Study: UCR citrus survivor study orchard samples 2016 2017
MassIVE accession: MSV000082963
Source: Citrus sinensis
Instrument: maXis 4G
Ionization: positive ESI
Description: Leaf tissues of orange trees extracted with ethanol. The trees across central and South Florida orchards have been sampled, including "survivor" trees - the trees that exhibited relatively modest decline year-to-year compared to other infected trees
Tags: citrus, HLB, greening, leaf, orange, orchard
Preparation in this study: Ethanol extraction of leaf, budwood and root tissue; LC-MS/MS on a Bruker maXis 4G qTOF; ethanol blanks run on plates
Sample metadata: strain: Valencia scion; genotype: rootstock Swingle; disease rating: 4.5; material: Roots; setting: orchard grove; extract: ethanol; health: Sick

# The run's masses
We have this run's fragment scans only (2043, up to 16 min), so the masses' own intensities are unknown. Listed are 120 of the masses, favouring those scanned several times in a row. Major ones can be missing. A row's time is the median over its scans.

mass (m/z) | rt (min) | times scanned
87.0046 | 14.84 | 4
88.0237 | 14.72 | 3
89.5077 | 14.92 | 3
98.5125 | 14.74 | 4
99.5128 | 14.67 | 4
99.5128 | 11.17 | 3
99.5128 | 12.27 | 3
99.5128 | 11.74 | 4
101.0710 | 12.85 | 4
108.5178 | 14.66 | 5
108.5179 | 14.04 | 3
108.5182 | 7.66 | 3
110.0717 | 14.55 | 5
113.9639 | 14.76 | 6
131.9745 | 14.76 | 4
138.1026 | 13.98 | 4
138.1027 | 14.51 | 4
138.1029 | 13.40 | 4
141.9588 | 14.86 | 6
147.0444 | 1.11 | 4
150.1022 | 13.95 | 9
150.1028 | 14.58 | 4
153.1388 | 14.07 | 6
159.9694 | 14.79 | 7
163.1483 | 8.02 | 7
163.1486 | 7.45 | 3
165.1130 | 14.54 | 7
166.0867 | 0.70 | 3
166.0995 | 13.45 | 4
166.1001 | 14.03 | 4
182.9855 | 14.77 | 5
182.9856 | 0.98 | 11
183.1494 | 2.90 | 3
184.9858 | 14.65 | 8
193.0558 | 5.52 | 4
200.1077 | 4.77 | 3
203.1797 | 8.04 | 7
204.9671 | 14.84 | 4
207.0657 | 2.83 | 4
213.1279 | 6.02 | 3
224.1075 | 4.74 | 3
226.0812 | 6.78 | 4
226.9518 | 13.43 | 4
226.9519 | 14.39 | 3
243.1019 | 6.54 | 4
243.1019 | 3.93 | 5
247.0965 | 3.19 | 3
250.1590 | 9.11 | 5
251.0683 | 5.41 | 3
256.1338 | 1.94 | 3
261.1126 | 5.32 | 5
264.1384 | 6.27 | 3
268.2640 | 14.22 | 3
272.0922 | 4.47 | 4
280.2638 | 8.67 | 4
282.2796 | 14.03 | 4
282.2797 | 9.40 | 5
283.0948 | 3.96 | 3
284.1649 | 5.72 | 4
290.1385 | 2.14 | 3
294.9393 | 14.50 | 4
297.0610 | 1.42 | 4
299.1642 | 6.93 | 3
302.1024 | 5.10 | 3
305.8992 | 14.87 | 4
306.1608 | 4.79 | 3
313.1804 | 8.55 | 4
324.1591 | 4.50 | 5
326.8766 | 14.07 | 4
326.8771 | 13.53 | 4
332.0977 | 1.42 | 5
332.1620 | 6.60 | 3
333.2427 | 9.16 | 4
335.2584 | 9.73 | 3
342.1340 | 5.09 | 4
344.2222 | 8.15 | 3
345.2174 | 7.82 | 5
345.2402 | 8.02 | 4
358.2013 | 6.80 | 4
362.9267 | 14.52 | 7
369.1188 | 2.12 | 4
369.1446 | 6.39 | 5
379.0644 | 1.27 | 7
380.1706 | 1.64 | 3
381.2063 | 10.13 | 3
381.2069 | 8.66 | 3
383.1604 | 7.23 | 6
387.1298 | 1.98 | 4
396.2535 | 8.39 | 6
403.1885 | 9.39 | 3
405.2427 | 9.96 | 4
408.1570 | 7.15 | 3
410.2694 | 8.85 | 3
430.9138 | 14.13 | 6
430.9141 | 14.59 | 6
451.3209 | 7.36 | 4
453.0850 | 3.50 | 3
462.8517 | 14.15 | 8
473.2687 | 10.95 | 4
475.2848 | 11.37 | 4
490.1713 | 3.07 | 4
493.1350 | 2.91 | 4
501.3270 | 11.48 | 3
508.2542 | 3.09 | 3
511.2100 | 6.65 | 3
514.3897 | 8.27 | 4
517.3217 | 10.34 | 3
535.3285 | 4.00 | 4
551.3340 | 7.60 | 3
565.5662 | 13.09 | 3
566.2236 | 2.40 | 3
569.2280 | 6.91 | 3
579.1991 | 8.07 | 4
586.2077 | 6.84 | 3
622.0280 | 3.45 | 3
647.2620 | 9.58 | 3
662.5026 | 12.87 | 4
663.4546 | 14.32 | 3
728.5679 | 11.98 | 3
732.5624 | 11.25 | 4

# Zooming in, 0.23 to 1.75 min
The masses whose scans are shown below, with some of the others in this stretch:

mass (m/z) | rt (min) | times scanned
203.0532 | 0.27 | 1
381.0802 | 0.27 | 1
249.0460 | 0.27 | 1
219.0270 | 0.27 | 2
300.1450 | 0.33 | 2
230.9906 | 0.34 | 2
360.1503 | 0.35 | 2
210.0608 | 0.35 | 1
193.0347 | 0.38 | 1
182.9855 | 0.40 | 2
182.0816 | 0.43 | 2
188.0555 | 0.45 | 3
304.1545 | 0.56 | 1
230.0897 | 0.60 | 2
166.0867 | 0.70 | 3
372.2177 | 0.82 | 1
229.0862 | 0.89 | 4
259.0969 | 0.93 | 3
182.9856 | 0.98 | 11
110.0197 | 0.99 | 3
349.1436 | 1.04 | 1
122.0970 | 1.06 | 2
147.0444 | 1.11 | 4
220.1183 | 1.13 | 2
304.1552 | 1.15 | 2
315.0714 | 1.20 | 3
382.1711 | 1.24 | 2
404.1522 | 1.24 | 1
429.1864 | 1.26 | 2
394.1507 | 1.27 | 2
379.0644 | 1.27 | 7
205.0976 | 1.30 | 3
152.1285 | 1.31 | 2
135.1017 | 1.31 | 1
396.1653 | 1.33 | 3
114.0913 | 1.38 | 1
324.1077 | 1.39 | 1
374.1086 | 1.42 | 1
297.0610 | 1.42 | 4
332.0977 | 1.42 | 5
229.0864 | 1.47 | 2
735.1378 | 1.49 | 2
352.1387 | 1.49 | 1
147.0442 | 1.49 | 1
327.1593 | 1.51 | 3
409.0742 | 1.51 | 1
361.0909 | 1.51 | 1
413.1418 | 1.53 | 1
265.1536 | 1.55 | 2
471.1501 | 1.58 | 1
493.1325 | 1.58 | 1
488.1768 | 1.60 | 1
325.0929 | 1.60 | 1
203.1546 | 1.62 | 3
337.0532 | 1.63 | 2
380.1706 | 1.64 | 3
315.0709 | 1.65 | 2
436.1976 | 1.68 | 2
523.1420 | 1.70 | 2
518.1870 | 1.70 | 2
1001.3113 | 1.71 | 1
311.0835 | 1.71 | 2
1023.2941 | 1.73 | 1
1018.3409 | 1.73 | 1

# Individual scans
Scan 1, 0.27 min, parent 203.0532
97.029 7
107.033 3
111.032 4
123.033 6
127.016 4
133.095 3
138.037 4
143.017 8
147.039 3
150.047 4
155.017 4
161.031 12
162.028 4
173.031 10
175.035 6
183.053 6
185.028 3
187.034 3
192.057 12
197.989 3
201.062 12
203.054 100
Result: Tentative composition C8H11O6+. This scan alone may not settle the call.

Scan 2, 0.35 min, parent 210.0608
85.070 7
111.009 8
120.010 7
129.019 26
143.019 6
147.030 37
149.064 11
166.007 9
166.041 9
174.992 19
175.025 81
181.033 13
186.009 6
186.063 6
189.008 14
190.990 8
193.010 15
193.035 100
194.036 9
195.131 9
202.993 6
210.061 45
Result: Ion formula C6H12NO7+; adduct and structure open. Confidence 0.93.
Peaks:
  111.009 C5H3O3+
  129.019 C5H5O4+
  175.025 C6H7O6+ (H2O + NH3 lost)
  181.033 C5H9O7+ (CH3N lost)
  193.035 C6H9O7+ (NH3 lost)
  210.061 C6H12NO7+ precursor

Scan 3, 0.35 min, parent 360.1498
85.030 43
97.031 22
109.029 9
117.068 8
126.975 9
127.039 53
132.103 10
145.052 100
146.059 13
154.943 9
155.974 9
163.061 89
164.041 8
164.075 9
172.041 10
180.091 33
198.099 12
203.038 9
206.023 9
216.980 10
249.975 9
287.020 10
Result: Ion formula C12H26NO11+; adduct and structure open. Confidence 1.00.
Peaks:
  109.029 C6H5O2+
  127.039 C6H7O3+
  163.061 C6H11O5+

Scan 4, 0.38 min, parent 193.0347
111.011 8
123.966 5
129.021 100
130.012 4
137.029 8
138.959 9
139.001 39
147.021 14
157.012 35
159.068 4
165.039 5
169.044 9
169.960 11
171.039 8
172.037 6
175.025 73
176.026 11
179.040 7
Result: Ion formula C6H9O7+; adduct and structure open. This scan alone may not settle the call. Confidence 0.97.
Peaks:
  157.012 C6H5O5+ (2 H2O lost)
  165.039 C5H9O6+ (CO lost)
  175.025 C6H7O6+ (H2O lost)

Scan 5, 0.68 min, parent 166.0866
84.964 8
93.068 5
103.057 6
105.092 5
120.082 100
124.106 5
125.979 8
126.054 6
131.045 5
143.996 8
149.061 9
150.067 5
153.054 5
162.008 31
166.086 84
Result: Ion formula C9H12NO2+; adduct and structure open. Confidence 1.00.
Peaks:
  120.082 C8H10N+ (CH2O2 lost)
  126.054 C6H8NO2+ (C3H4 lost)
  166.086 C9H12NO2+ precursor

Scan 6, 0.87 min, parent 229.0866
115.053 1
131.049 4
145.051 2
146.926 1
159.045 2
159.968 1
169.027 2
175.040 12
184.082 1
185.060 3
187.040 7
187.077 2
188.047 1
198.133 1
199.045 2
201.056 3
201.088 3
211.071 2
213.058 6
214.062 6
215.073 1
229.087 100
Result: Ion formula C14H13O3+; adduct and structure open. Confidence 1.00.
Peaks:
  115.053 C9H7+
  131.049 C9H7O+ (C5H6O2 lost)
  159.045 C10H7O2+ (C4H6O lost)
  175.040 C10H7O3+ (C4H6 lost)
  185.060 C12H9O2+ (C2H4O lost)
  187.040 C11H7O3+ (C3H6 lost)
  187.077 C12H11O2+ (C2H2O lost)
  201.056 C12H9O3+ (C2H4 lost)
  229.087 C14H13O3+ precursor

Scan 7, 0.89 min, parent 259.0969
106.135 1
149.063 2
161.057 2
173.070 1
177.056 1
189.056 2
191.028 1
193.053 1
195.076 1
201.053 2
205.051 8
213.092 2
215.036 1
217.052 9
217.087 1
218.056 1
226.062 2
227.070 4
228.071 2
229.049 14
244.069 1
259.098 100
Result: Ion formula C15H15O4+; adduct and structure open. Confidence 1.00.
Peaks:
  177.056 C10H9O3+ (C5H6O lost)
  189.056 C11H9O3+ (C4H6O lost)
  201.053 C12H9O3+ (C3H6O lost)
  205.051 C11H9O4+ (C4H6 lost)
  213.092 C14H13O2+ (CH2O2 lost)
  217.087 C13H13O3+ (C2H2O lost)
  227.070 C14H11O3+ (CH4O lost)
  229.049 C13H9O4+ (C2H6 lost)
  259.098 C15H15O4+ precursor

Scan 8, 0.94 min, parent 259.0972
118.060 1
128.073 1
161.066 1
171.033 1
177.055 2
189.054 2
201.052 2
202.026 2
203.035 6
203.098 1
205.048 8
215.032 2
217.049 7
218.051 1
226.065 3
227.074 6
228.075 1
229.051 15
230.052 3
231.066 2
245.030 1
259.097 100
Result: Ion formula C15H15O4+; adduct and structure open. Confidence 0.99.
Peaks:
  177.055 C10H9O3+ (C5H6O lost)
  189.054 C11H9O3+ (C4H6O lost)
  203.035 C11H7O4+ (C4H8 lost)
  205.048 C11H9O4+ (C4H6 lost)
  215.032 C12H7O4+ (C3H8 lost)
  217.049 C12H9O4+ (C3H6 lost)
  229.051 C13H9O4+ (C2H6 lost)
  231.066 C13H11O4+ (C2H4 lost)
  259.097 C15H15O4+ precursor

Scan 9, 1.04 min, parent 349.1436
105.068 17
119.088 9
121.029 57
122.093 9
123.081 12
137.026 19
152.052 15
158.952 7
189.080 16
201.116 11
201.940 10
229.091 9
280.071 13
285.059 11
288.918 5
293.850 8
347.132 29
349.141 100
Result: Tentative composition C20H22NaO4+. This ion alone may not settle the call.

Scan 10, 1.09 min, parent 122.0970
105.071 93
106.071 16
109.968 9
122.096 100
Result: Ion formula C8H12N+; adduct and structure open. Confidence 1.00.
Peaks:
  105.071 C8H9+ (NH3 lost)
  122.096 C8H12N+ precursor

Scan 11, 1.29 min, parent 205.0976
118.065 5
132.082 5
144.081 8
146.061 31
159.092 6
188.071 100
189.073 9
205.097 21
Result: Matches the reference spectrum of Tryptophan. Formula C11H12N2O2, ion [M+H]+, structure NC(Cc1c[nH]c2ccccc12)C(=O)O. The isomer O=C(O)CNCc1c[nH]c2ccccc12 fits about as well.
Peaks:
  118.065 C8H8N+ (C3H5NO2 lost)
  132.082 C9H10N+ (C2H3NO2 lost)
  144.081 C10H10N+ (CH3NO2 lost)
  146.061 C9H8NO+ (C2H5NO lost)
  159.092 C10H11N2+ (CH2O2 lost)
  188.071 C11H10NO2+ (NH3 lost)
  205.097 C11H13N2O2+ precursor

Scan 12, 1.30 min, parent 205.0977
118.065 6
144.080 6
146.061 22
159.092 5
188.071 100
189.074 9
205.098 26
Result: C11H12N2O2, seen as [M+H]+. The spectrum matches Tryptophan, NC(Cc1c[nH]c2ccccc12)C(=O)O (MSI level 2). Alternative with the same formula: O=C(O)CNCc1c[nH]c2ccccc12.
Peaks:
  118.065 C8H8N+ (C3H5NO2 lost)
  144.080 C10H10N+ (CH3NO2 lost)
  146.061 C9H8NO+ (C2H5NO lost)
  159.092 C10H11N2+ (CH2O2 lost)
  188.071 C11H10NO2+ (NH3 lost)
  205.098 C11H13N2O2+ precursor

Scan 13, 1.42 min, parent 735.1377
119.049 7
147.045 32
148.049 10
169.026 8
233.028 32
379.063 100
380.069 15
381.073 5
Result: Ion formula C30H32NaO20+; adduct and structure open. Confidence 0.98.
Peaks:
  119.049 C8H7O+
  147.045 C9H7O2+
  169.026 C9H6NaO2+

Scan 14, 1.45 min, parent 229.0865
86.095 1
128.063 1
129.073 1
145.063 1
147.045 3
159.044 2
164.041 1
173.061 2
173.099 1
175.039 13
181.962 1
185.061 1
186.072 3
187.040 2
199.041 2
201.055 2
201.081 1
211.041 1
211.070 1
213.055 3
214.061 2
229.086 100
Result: Ion formula C14H13O3+; adduct and structure open. Confidence 1.00.
Peaks:
  147.045 C9H7O2+ (C5H6O lost)
  159.044 C10H7O2+ (C4H6O lost)
  175.039 C10H7O3+ (C4H6 lost)
  185.061 C12H9O2+ (C2H4O lost)
  201.055 C12H9O3+ (C2H4 lost)
  213.055 C13H9O3+ (CH4 lost)
  229.086 C14H13O3+ precursor
Ranked candidates:
  2-prop-1-en-2-yl-2,3-dihydrofuro[2,3-g]chromen-6-one, C=C(C)C1Cc2cc3oc(=O)ccc3cc2O1 as [M+H]+: 0.04
  Marmesin, CC(C)(O)C1Cc2cc3ccc(=O)oc3cc2O1 as [M+H-H2O]+: 0.04
  angenomalin, C=C(C)C1Cc2c(ccc3ccc(=O)oc23)O1 as [M+H]+: 0.04
  something else: 0.88

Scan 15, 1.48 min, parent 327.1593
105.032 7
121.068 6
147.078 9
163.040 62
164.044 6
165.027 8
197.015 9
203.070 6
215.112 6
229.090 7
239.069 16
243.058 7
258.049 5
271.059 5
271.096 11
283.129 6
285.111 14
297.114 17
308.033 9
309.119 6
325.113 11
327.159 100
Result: Ion formula C20H23O4+; adduct and structure open. Confidence 0.92.
Peaks:
  105.032 C7H5O+
  163.040 C9H7O3+
  203.070 C12H11O3+
  239.069 C15H11O3+ (C5H12O lost)
  271.096 C16H15O4+ (C4H8 lost)
  285.111 C17H17O4+ (C3H6 lost)
  297.114 C18H17O4+ (C2H6 lost)
  327.159 C20H23O4+ precursor
Ranked candidates for C20H22O4 [M+H]+:
  Dentatin, C=CC(C)(C)c1c2c(c(OC)c3ccc(=O)oc13)C=CC(C)(C)O2: 0.16
  7-hydroxy-4-(3-pentoxyphenyl)-3,4-dihydrochromen-2-one, CCCCCOc1cccc(C2CC(=O)Oc3cc(O)ccc32)c1: 0.04
  something else: 0.80

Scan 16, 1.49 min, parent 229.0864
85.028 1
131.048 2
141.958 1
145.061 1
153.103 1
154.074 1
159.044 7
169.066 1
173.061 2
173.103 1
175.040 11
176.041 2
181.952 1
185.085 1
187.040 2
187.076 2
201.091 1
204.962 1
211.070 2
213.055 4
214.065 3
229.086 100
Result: Ion C14H13O3+, likely [M+H]+ of C14H12O3; structure open. Confidence 0.93.
Peaks:
  85.028 C4H5O2+
  131.048 C9H7O+ (C5H6O2 lost)
  159.044 C10H7O2+ (C4H6O lost)
  169.066 C12H9O+ (C2H4O2 lost)
  175.040 C10H7O3+ (C4H6 lost)
  187.040 C11H7O3+ (C3H6 lost)
  187.076 C12H11O2+ (C2H2O lost)
  201.091 C13H13O2+ (CO lost)
  213.055 C13H9O3+ (CH4 lost)
  229.086 C14H13O3+ precursor
Ranked candidates for C14H12O3 [M+H]+:
  Seselin, CC1(C)C=Cc2c(ccc3ccc(=O)oc23)O1: 0.18
  Xanthyletin, CC1(C)C=Cc2cc3ccc(=O)oc3cc2O1: 0.11
  something else: 0.71

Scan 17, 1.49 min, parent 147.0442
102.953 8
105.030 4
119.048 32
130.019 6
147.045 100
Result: Ion formula C9H7O2+; adduct and structure open. Confidence 0.98.
Peaks:
  119.048 C8H7O+ (CO lost)
  147.045 C9H7O2+ precursor

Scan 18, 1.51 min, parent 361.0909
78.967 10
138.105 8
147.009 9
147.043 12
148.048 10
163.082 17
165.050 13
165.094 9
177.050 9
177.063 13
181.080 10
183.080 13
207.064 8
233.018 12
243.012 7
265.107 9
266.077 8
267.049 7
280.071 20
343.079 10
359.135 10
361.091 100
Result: Tentative composition C16H18NaO8+. This scan alone may not settle the call.

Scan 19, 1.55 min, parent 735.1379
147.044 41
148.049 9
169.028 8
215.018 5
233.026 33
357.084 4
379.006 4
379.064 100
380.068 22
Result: Ion formula C30H32NaO20+; adduct and structure open. Confidence 0.98.
Peaks:
  147.044 C9H7O2+
  215.018 C8H7O7+
  233.026 C6H10NaO8+
  357.084 C15H17O10+

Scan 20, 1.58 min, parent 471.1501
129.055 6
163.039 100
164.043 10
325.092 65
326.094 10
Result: Ion C21H27O12+, likely [M+H]+ of C21H26O12; structure open. Confidence 0.98.
Peaks:
  129.055 C6H9O3+
  163.039 C9H7O3+
  325.092 C15H17O8+
Ranked candidates for C21H26O12 [M+H]+:
  CC1OC(OCC2OC(Oc3ccc4ccc(=O)oc4c3)C(O)C(O)C2O)C(O)C(O)C1O: 0.43
  CC1OC(OC2C(Oc3ccc4ccc(=O)oc4c3)OC(CO)C(O)C2O)C(O)C(O)C1O: 0.06
  something else: 0.51

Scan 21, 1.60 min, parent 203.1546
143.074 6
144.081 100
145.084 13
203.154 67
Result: Ion formula C13H19N2+; adduct and structure open. Confidence 1.00.
Peaks:
  144.081 C10H10N+ (C3H9N lost)
  203.154 C13H19N2+ precursor

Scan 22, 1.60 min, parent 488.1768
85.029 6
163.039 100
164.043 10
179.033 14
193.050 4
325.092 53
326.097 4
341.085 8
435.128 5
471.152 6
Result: Elutes with scan 20, and together they fit one molecule, C21H26O12, as [M+H]+ there and [M+NH4]+ here. Tentatively CC1OC(OCC2OC(Oc3ccc4ccc(=O)oc4c3)C(O)C(O)C2O)C(O)C(O)C1O or a related isomer (C21H26O12, [M+NH4]+). Confidence 0.52.
Peaks:
  85.029 C4H5O2+
  163.039 C9H7O3+
  179.033 C9H7O4+
  193.050 C10H9O4+
  325.092 C15H17O8+
  341.085 C15H17O9+
  435.128 C21H23O10+ (2 H2O + NH3 lost)
  471.152 C21H27O12+ (NH3 lost)

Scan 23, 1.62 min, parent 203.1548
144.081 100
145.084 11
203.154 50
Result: Ion formula C13H19N2+; adduct and structure open. Confidence 1.00.
Peaks:
  144.081 C10H10N+ (C3H9N lost)
  203.154 C13H19N2+ precursor

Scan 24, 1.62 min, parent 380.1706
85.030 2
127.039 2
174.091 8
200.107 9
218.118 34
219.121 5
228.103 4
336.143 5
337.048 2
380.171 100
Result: Ion C19H26NO7+, likely [M+H]+ of C19H25NO7; structure open. Confidence 0.96.
Peaks:
  85.030 C4H5O2+
  127.039 C6H7O3+
  174.091 C11H12NO+
  200.107 C13H14NO+
  218.118 C13H16NO2+
  228.103 C14H14NO2+
  336.143 C17H22NO6+ (C2H4O lost)
  380.171 C19H26NO7+ precursor

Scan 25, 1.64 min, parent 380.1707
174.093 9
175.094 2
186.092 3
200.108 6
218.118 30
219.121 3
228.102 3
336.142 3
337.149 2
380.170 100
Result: Ion C19H26NO7+, likely [M+H]+ of C19H25NO7; structure open. Confidence 0.94.
Peaks:
  186.092 C12H12NO+
  200.108 C13H14NO+
  218.118 C13H16NO2+
  228.102 C14H14NO2+
  336.142 C17H22NO6+ (C2H4O lost)
  380.170 C19H26NO7+ precursor

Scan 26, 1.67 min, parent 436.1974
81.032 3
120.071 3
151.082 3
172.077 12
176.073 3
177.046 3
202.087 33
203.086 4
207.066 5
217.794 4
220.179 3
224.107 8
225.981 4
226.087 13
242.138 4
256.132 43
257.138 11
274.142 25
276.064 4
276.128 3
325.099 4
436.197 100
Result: Ion C22H30NO8+, likely [M+H]+ of C22H29NO8; structure open. Confidence 0.91. Class: Quinolines and derivatives.
Peaks:
  81.032 C5H5O+
  172.077 C11H10NO+
  202.087 C12H12NO2+
  203.086 C16H11+
  207.066 C11H11O4+
  224.107 C15H14NO+
  226.087 C14H12NO2+
  242.138 C12H20NO4+
  256.132 C16H18NO2+
  274.142 C16H20NO3+
  436.197 C22H30NO8+ precursor

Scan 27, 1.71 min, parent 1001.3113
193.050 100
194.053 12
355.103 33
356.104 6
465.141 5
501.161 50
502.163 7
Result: Ion formula C44H57O26+; adduct and structure open. Confidence 0.99.
Peaks:
  193.050 C10H9O4+
  355.103 C16H19O9+

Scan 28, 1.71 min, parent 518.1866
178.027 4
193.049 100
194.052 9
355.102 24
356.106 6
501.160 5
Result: Ion C22H32NO13+, likely [M+NH4]+ of C22H28O13; structure open. Confidence 1.00.
Peaks:
  193.049 C10H9O4+
  355.102 C16H19O9+
  501.160 C22H29O13+ (NH3 lost)
Ranked candidates for C22H28O13 [M+NH4]+:
  COc1cc2ccc(=O)oc2cc1OC1OC(COC2OC(C)C(O)C(O)C2O)C(O)C(O)C1O: 0.19
  COc1cc2oc(=O)ccc2cc1OC1OC(COC2OC(C)C(O)C(O)C2O)C(O)C(O)C1O (in silico): 0.03
  something else: 0.78

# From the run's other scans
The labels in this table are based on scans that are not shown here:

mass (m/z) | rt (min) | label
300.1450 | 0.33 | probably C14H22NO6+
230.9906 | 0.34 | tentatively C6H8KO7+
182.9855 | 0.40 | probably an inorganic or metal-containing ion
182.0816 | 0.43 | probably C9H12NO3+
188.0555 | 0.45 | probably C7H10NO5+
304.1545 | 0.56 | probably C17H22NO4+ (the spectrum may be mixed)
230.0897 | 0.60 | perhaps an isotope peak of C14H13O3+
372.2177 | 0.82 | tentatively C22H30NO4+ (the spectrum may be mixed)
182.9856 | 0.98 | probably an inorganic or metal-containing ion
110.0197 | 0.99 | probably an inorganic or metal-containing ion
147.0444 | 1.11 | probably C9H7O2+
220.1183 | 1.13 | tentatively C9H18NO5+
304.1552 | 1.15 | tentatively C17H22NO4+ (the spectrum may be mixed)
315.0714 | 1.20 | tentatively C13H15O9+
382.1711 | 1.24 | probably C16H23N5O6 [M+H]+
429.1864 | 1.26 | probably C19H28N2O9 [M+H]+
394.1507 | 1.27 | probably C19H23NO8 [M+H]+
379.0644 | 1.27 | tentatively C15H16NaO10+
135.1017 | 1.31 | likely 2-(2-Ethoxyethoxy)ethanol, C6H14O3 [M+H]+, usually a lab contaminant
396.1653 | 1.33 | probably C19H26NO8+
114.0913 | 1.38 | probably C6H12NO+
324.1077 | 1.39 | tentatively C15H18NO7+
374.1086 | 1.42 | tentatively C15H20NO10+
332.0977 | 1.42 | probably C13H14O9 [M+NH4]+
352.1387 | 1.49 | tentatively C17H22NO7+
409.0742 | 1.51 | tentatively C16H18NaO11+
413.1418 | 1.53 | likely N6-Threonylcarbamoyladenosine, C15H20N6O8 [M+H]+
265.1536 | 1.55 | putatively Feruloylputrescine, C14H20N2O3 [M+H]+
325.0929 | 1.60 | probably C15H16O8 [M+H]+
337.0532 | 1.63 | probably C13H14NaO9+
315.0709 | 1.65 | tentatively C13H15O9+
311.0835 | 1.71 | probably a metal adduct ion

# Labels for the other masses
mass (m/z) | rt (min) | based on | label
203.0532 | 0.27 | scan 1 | tentatively C8H11O6+
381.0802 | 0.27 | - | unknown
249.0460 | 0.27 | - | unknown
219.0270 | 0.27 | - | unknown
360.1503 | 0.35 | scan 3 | C12H26NO11+
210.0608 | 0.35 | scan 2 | C6H12NO7+
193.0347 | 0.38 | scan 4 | probably C6H9O7+
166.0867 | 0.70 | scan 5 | C9H12NO2+
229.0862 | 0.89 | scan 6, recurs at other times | C14H13O3+ (perhaps background, or a peak's tail)
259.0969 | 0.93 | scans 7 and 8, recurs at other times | C15H15O4+ (perhaps background, or a peak's tail)
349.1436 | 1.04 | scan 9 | tentatively C20H22NaO4+
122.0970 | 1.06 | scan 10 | C8H12N+
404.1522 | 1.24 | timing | probably [M+Na]+ of the molecule that gives 382.1711 (C16H23N5O6)
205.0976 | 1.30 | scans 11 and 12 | putatively Tryptophan or an isomer, C11H12N2O2 [M+H]+
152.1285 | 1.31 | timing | probably [M+NH4]+ of the molecule that gives 135.1017 (likely 2-(2-Ethoxyethoxy)ethanol), usually a lab contaminant
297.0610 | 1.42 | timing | probably [M+H-H2O]+ of the molecule that gives 332.0977 (C13H14O9)
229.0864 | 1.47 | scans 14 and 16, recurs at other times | probably C14H12O3 [M+H]+ (perhaps background, or a peak's tail)
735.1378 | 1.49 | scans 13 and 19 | C30H32NaO20+
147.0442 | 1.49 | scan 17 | C9H7O2+
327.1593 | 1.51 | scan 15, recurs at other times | C20H23O4+ (perhaps background, or a peak's tail)
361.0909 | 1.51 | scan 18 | tentatively C16H18NaO8+
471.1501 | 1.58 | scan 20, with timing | probably [M+H]+ of the molecule that gives 488.1768 (C21H26O12)
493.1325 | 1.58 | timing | probably [M+Na]+ of the molecule that gives 488.1768 (C21H26O12)
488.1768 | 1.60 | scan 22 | tentatively CC1OC(OCC2OC(Oc3ccc4ccc(=O)oc4c3)C(O)C(O)C2O)C(O)C(O)C1O or an isomer, C21H26O12 [M+NH4]+
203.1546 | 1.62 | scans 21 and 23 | C13H19N2+
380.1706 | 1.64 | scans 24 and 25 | probably C19H25NO7 [M+H]+
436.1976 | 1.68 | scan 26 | probably C22H29NO8 [M+H]+
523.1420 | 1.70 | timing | probably [M+Na]+ of the molecule that gives 518.1870 (C22H28O13)
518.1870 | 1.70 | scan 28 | probably C22H28O13 [M+NH4]+
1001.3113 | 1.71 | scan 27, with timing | probably [2M+H]+ of the molecule that gives 518.1870 (C22H28O13)
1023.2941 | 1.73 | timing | probably [2M+Na]+ of the molecule that gives 518.1870 (C22H28O13)
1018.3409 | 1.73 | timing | probably [2M+NH4]+ of the molecule that gives 518.1870 (C22H28O13)

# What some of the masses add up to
- At 1.24 min, 2 masses probably come from one molecule, C16H23N5O6: 382.1711 [M+H]+ and 404.1522 [M+Na]+.
- At 1.31 min, 2 masses probably come from one molecule, likely 2-(2-Ethoxyethoxy)ethanol (C6H14O3), usually a lab contaminant: 135.1017 [M+H]+ and 152.1285 [M+NH4]+.
- At 1.42 min, 2 masses probably come from one molecule, C13H14O9: 332.0977 [M+NH4]+ and 297.0610 [M+H-H2O]+.
- At 1.60 min, 3 masses probably come from one molecule, tentatively CC1OC(OCC2OC(Oc3ccc4ccc(=O)oc4c3)C(O)C(O)C2O)C(O)C(O)C1O or an isomer (C21H26O12): 488.1768 [M+NH4]+, 471.1501 [M+H]+ and 493.1325 [M+Na]+.
- At 1.70 min, 5 masses probably come from one molecule, C22H28O13: 518.1870 [M+NH4]+, 523.1420 [M+Na]+, 1001.3113 [2M+H]+, 1023.2941 [2M+Na]+ and 1018.3409 [2M+NH4]+.